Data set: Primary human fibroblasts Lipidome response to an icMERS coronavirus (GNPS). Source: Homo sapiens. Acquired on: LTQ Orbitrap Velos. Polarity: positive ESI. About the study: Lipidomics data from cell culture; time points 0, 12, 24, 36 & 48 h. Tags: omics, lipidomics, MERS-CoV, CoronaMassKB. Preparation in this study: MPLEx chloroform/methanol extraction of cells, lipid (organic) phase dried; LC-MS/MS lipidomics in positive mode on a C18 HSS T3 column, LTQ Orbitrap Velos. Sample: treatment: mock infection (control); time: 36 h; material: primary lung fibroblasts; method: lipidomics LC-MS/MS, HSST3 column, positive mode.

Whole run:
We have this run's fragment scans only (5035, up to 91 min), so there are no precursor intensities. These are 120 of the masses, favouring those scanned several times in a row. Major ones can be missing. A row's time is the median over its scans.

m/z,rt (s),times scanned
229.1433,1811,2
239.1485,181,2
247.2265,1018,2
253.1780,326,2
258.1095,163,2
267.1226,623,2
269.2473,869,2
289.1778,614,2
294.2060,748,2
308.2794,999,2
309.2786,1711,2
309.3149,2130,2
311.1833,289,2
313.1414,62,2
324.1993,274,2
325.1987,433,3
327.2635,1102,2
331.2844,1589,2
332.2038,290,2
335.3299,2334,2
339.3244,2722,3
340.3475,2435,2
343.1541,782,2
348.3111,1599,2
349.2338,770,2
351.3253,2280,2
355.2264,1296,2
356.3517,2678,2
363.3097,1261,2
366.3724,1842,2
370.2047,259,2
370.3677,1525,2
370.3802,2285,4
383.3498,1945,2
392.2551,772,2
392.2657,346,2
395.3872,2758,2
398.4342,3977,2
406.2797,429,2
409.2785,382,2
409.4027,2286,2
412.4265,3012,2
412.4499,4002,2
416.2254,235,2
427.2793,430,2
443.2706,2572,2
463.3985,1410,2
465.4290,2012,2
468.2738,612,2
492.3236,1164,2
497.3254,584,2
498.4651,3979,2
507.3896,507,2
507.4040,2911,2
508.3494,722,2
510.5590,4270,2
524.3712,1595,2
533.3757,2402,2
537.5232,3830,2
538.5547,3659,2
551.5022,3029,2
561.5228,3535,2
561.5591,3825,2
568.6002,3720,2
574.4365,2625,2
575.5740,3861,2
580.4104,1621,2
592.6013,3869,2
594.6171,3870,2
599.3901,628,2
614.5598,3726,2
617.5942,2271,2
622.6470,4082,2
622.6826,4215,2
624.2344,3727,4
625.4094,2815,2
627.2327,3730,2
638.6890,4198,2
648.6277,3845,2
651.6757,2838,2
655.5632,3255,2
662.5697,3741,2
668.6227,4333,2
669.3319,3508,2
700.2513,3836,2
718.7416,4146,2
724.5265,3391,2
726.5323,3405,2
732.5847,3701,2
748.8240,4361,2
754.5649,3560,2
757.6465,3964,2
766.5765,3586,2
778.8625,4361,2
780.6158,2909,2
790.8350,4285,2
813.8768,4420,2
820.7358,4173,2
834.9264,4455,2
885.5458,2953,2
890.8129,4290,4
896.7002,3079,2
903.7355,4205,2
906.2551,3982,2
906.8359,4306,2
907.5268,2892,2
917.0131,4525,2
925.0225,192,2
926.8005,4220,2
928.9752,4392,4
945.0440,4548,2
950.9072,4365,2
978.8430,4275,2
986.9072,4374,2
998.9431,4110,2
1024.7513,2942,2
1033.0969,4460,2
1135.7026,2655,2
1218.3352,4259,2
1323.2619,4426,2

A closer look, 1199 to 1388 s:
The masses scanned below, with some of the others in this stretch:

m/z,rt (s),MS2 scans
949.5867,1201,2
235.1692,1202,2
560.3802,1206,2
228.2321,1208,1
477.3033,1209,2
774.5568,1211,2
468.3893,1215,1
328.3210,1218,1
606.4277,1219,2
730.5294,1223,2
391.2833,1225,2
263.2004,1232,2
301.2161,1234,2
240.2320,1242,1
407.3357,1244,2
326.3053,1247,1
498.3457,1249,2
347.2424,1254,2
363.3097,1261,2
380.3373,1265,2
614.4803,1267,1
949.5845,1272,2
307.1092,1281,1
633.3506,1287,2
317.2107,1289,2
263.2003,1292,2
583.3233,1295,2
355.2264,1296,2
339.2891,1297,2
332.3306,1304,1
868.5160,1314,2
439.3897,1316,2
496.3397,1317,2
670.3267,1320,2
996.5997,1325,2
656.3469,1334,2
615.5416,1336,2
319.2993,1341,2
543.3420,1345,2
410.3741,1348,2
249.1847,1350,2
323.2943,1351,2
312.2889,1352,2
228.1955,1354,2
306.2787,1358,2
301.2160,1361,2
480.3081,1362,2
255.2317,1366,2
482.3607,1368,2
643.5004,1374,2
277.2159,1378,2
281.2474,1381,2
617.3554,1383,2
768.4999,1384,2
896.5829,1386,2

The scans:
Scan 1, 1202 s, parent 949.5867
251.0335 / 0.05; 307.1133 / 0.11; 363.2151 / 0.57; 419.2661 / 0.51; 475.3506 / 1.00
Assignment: Tentative composition C56H87O8P2+. A better scan would help confirm this. Confidence 0.74.
Peak assignments: m/z 419.2661 C18H45O6P2+ | m/z 363.2151 C21H31O5+
Structure candidates for C28H43O4P [2M+H]+, most likely first: bis(2,4-ditert-butylphenyl) hydrogen phosphate, CC(C)(C)c1ccc(OP(=O)(O)Oc2ccc(C(C)(C)C)cc2C(C)(C)C)c(C(C)(C)C)c1: 29% | bis(2,6-ditert-butylphenyl) hydrogen phosphate, CC(C)(C)c1cccc(C(C)(C)C)c1OP(=O)(O)Oc1c(C(C)(C)C)cccc1C(C)(C)C: 3% | other: 68%

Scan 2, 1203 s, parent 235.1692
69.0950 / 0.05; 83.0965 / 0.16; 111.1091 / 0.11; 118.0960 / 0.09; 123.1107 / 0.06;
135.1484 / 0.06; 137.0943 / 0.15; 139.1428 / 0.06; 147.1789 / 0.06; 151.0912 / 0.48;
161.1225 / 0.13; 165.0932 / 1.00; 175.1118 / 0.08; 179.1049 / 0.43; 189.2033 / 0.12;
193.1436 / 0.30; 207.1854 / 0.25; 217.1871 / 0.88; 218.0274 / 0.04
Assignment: Tentative composition C15H23O2+. Much of the strong signal is not assigned to this ion.

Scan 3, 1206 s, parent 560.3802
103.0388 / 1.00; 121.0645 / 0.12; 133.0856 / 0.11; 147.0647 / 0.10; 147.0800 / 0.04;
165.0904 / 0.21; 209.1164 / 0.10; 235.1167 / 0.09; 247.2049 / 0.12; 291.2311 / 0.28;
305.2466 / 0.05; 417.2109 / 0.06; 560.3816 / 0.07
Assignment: Tentatively CCCCCCCCCc1ccc(OCCOCCOCCOCCOCCOCCOCC(=O)O)cc1 or a related isomer (C29H50O9, [M+NH4]+). Confidence 0.50.
Peak assignments: m/z 560.3816 precursor | m/z 417.2109 C20H33O9+ | m/z 305.2466 C20H33O2+ | m/z 291.2311 C19H31O2+ | m/z 247.2049 C17H27O+ | m/z 235.1167 C10H19O6+ | m/z 209.1164 C12H17O3+ | m/z 165.0904 C10H13O2+ | m/z 147.0800 C10H11O+ | m/z 147.0647 C6H11O4+ | m/z 133.0856 C6H13O3+ | m/z 121.0645 C8H9O+ | m/z 103.0388 C4H7O3+
Structure candidates for C29H50O9 [M+NH4]+, most likely first: CCCCCCCCCc1ccc(OCCOCCOCCOCCOCCOCCOCC(=O)O)cc1: 10% | CCC(C)CCC(CC)c1ccc(OCCOCCOCCOCCOCCOCCOCC(=O)O)cc1: 6% | other: 84%

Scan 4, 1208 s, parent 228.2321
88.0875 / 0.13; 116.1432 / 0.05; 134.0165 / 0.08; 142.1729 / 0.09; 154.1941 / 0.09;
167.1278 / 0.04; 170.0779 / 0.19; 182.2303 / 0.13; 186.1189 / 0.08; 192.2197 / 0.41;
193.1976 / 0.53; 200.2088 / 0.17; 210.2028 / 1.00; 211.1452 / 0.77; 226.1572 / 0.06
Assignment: Tentative composition C14H30NO+. Much of the strong signal is not assigned to this ion.

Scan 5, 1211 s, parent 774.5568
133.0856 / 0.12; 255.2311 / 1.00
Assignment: Tentatively CCCCCCCCCCCCCC(=O)OCCOCCOCCOCCOCCOCCOCCOCCOCCOCCOCCOCCO or a related isomer (C38H76O14, [M+NH4]+). Confidence 0.51.
Peak assignments: m/z 255.2311 C16H31O2+ | m/z 133.0856 C6H13O3+
Structure candidates for C38H76O14 [M+NH4]+, most likely first: CCCCCCCCCCCCCC(=O)OCCOCCOCCOCCOCCOCCOCCOCCOCCOCCOCCOCCO: 33% | other: 67%

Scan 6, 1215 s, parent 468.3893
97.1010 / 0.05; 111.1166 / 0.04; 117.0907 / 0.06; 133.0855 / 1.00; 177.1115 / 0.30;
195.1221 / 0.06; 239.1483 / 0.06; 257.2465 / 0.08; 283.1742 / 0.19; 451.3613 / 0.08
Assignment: Tentatively Hexaethylene glycol monododecyl ether, CCCCCCCCCCCCOCCOCCOCCOCCOCCOCCO or a related isomer (C24H50O7, [M+NH4]+). Confidence 0.52. Likely class: Organooxygen compounds.
Peak assignments: m/z 451.3613 C24H51O7+ loss of NH3 | m/z 283.1742 C12H27O7+ | m/z 257.2465 C16H33O2+ | m/z 239.1483 C10H23O6+ | m/z 195.1221 C8H19O5+ | m/z 117.0907 C6H13O2+ | m/z 111.1166 C8H15+ | m/z 97.1010 C7H13+
Structure candidates for C24H50O7 [M+NH4]+, most likely first: Hexaethylene glycol monododecyl ether, CCCCCCCCCCCCOCCOCCOCCOCCOCCOCCO: 34% | other: 66%

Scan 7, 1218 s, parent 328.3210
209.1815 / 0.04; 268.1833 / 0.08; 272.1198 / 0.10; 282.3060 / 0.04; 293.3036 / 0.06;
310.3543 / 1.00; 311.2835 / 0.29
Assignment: Tentative composition C20H42NO2+.

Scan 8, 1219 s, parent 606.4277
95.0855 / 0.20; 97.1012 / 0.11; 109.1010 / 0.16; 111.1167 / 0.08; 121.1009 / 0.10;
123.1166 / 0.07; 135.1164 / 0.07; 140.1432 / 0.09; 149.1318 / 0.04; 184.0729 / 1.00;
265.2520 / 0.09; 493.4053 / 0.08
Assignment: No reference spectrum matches. Formula candidates: C35H61NO5P+, score 0.13. Small ions: 140.1432 C9H18N+, 135.1164 C10H15+, 123.1166 C9H15+, 121.1009 C9H13+, 111.1167 C8H15+, 109.1010 C8H13+, 97.1012 C7H13+, 95.0855 C7H11+.

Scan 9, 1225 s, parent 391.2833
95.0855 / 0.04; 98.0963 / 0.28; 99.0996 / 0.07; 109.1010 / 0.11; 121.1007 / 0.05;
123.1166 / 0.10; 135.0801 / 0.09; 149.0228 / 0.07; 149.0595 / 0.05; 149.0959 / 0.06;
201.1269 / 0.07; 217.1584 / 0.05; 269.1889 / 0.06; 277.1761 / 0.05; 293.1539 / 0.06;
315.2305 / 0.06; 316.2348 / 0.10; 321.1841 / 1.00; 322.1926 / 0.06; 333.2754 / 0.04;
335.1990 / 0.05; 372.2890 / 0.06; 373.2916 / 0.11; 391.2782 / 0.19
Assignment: Tentative composition C24H39O4+. A better scan would help confirm this. Much of the strong signal is not assigned to this ion.

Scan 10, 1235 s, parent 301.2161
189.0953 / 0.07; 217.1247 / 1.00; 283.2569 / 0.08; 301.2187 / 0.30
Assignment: Composition C20H29O2+; not identified further. A better scan would help confirm this. Much of the strong signal is not assigned to this ion.

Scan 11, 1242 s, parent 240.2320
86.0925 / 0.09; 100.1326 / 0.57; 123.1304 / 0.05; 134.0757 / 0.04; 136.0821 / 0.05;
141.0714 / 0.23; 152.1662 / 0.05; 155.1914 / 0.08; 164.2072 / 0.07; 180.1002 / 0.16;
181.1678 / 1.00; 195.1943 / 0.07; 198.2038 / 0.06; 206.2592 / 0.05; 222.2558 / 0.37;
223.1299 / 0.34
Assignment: Tentative composition C15H30NO+. Much of the strong signal is not assigned to this ion.

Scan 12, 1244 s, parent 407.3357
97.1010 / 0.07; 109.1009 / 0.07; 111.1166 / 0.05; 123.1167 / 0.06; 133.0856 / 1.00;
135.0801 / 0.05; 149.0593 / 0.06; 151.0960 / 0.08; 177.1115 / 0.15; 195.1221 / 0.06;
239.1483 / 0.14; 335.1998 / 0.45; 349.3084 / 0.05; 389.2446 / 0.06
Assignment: Ion C22H47O6+, likely [M+H]+ of C22H46O6; structure open. Confidence 0.81. Likely class: Organooxygen compounds.
Peak assignments: m/z 239.1483 C10H23O6+ | m/z 195.1221 C8H19O5+ | m/z 151.0960 C6H15O4+ | m/z 135.0801 C9H11O+ | m/z 123.1167 C9H15+ | m/z 111.1166 C8H15+ | m/z 109.1009 C8H13+ | m/z 97.1010 C7H13+
Structure candidates for C22H46O6 [M+H]+, most likely first: Laureth-5, CCCCCCCCCCCCOCCOCCOCCOCCOCCO: 20% | other: 80%

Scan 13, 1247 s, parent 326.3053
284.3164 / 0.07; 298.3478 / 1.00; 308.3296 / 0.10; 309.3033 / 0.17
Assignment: Tentative composition C20H40NO2+. Much of the strong signal is not assigned to this ion.

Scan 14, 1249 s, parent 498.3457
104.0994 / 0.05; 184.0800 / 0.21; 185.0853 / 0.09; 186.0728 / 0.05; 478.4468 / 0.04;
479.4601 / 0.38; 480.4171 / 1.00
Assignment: Tentative composition C24H51NO7P+. What was isolated is the M+2 isotope of that ion.

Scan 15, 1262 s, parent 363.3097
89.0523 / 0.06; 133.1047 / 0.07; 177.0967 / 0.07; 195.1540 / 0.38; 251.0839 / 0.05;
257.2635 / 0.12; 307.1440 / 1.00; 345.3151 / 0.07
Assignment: Tentative composition C20H43O5+. A better scan would help confirm this. Much of the strong signal is not assigned to this ion.

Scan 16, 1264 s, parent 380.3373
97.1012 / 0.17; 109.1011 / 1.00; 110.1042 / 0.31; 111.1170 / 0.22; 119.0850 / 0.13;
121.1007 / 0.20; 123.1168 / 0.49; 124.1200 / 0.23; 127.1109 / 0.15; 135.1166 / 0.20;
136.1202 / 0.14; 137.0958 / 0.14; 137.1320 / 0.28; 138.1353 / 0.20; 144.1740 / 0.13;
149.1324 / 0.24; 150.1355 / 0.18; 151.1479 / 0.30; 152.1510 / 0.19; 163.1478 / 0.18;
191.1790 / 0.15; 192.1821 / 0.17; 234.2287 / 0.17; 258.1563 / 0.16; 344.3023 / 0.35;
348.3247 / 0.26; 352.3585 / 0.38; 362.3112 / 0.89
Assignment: Tentative composition C20H46NO5+. This spectrum alone may not be enough to confirm it.

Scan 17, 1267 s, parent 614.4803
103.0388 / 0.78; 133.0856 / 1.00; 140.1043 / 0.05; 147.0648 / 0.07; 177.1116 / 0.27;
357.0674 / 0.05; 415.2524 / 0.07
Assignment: Ion C31H68NO10+, likely [M+NH4]+ of C31H64O10; structure open. Confidence 0.75.
Peak assignments: m/z 415.2524 C18H39O10+ | m/z 177.1116 C8H17O4+ | m/z 147.0648 C6H11O4+ | m/z 133.0856 C6H13O3+ | m/z 103.0388 C4H7O3+
Structure candidates for C31H64O10 [M+NH4]+, most likely first: CCCCCCCCCCCCCOCCOCCOCCOCCOCCOCCOCCOCCOCCO: 31% | CC(C)CCCCCCCCCCOCCOCCOCCOCCOCCOCCOCCOCCOCCO: 5% | other: 64%

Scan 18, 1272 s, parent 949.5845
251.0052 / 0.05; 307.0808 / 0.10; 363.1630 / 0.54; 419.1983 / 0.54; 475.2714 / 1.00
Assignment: Tentative composition C56H87O8P2+. A better scan would help confirm this. Confidence 0.74.
Structure candidates for C28H43O4P [2M+H]+, most likely first: bis(2,4-ditert-butylphenyl) hydrogen phosphate, CC(C)(C)c1ccc(OP(=O)(O)Oc2ccc(C(C)(C)C)cc2C(C)(C)C)c(C(C)(C)C)c1: 29% | bis(2,6-ditert-butylphenyl) hydrogen phosphate, CC(C)(C)c1cccc(C(C)(C)C)c1OP(=O)(O)Oc1c(C(C)(C)C)cccc1C(C)(C)C: 3% | other: 68%

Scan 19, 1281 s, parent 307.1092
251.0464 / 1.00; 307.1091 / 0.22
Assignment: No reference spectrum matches. Formula candidates: C17H20ClO3+, score 0.15. Neutral losses: C4H8 to 251.0464.

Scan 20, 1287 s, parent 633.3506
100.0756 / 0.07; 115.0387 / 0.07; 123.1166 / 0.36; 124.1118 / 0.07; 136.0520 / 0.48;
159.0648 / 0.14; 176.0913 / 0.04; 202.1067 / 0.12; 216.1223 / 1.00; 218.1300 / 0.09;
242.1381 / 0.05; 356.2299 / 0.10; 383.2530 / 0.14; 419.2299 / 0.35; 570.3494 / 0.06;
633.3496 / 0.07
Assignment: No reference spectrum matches. No formula scored well. Small ions: 124.1118 C8H14N+, 123.1166 C9H15+, 115.0387 C5H7O3+.

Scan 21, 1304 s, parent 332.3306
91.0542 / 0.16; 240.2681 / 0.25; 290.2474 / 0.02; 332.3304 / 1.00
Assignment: Likely Benzyl-dimethyl-tetradecylammonium, CCCCCCCCCCCCCC[N+](C)(C)Cc1ccccc1 or a close isomer (C23H42N, [M]+). Confidence 0.90. Likely class: Benzene and substituted derivatives.
Peak assignments: m/z 332.3304 precursor | m/z 240.2681 C16H34N+ loss of C7H8 | m/z 91.0542 C7H7+
Structure candidates, most likely first: Benzyl-dimethyl-tetradecylammonium, CCCCCCCCCCCCCC[N+](C)(C)Cc1ccccc1 as [M]+: 48% | N-benzyl-14-methylpentadecan-1-amine, CC(C)CCCCCCCCCCCCCNCc1ccccc1 as [M+H]+: 7% | N-benzylhexadecan-1-amine, CCCCCCCCCCCCCCCCNCc1ccccc1 as [M+H]+: 4% | other: 41%

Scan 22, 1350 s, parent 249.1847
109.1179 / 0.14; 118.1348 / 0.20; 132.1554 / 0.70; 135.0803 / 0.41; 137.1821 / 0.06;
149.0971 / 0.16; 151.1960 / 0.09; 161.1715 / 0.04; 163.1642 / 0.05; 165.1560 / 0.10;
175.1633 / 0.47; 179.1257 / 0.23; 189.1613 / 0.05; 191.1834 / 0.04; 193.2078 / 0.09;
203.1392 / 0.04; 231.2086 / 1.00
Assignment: Composition C16H25O2+; not identified further. A better scan would help confirm this. Much of the strong signal is not assigned to this ion.

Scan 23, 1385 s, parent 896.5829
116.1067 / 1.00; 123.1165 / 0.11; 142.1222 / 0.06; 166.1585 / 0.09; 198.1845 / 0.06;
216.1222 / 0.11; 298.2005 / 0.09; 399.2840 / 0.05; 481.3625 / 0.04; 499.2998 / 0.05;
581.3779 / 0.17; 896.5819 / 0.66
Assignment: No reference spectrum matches. No formula scored well. Small ions: 166.1585 C11H20N+, 123.1165 C9H15+.

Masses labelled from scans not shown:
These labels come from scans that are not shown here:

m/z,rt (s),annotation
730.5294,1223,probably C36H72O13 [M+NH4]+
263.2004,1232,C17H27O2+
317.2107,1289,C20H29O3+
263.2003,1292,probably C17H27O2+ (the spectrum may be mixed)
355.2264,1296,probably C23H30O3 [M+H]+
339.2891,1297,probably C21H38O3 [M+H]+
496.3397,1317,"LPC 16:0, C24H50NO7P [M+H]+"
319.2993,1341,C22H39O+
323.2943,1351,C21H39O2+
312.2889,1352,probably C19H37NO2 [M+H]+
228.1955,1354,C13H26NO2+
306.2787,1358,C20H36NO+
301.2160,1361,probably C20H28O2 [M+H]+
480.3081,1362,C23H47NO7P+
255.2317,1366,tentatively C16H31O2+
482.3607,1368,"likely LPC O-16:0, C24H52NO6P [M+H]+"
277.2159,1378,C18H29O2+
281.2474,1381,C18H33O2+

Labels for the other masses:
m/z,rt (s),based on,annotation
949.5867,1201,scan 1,tentatively C56H87O8P2+
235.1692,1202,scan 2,tentatively C15H23O2+ (the spectrum may be mixed)
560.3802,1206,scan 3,"tentatively CCCCCCCCCc1ccc(OCCOCCOCCOCCOCCOCCOCC(=O)O)cc1 or an isomer, C29H50O9 [M+NH4]+, usually a lab contaminant"
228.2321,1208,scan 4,tentatively C14H30NO+ (the spectrum may be mixed)
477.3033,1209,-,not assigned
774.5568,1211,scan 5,"tentatively CCCCCCCCCCCCCC(=O)OCCOCCOCCOCCOCCOCCOCCOCCOCCOCCOCCOCCO or an isomer, C38H76O14 [M+NH4]+, usually a lab contaminant"
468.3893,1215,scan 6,"tentatively Hexaethylene glycol monododecyl ether or an isomer, C24H50O7 [M+NH4]+, usually a lab contaminant"
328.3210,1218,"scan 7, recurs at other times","tentatively C20H42NO2+ (perhaps background, or a peak's tail)"
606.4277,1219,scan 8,not assigned
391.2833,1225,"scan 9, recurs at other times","tentatively C24H39O4+ (the spectrum may be mixed) (perhaps background, or a peak's tail)"
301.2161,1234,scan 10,probably C20H29O2+ (the spectrum may be mixed)
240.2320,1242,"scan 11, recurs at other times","tentatively C15H30NO+ (the spectrum may be mixed) (perhaps background, or a peak's tail)"
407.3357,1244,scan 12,probably C22H46O6 [M+H]+
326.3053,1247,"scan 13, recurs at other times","tentatively C20H40NO2+ (the spectrum may be mixed) (perhaps background, or a peak's tail)"
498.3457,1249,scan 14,perhaps an isotope peak of C24H51NO7P+
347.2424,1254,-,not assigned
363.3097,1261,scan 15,tentatively C20H43O5+ (the spectrum may be mixed)
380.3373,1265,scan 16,tentatively C20H46NO5+
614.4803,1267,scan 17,probably C31H64O10 [M+NH4]+
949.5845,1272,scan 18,tentatively C56H87O8P2+
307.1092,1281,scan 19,not assigned
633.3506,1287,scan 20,not assigned
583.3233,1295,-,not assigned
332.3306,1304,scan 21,"likely Benzyl-dimethyl-tetradecylammonium or an isomer, C23H42N [M]+, usually a lab contaminant"
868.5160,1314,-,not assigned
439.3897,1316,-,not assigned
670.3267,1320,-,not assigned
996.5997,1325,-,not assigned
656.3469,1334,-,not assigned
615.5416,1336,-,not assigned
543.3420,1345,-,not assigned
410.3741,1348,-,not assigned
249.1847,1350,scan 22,probably C16H25O2+ (the spectrum may be mixed)
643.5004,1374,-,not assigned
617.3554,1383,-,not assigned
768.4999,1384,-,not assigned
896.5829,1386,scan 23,not assigned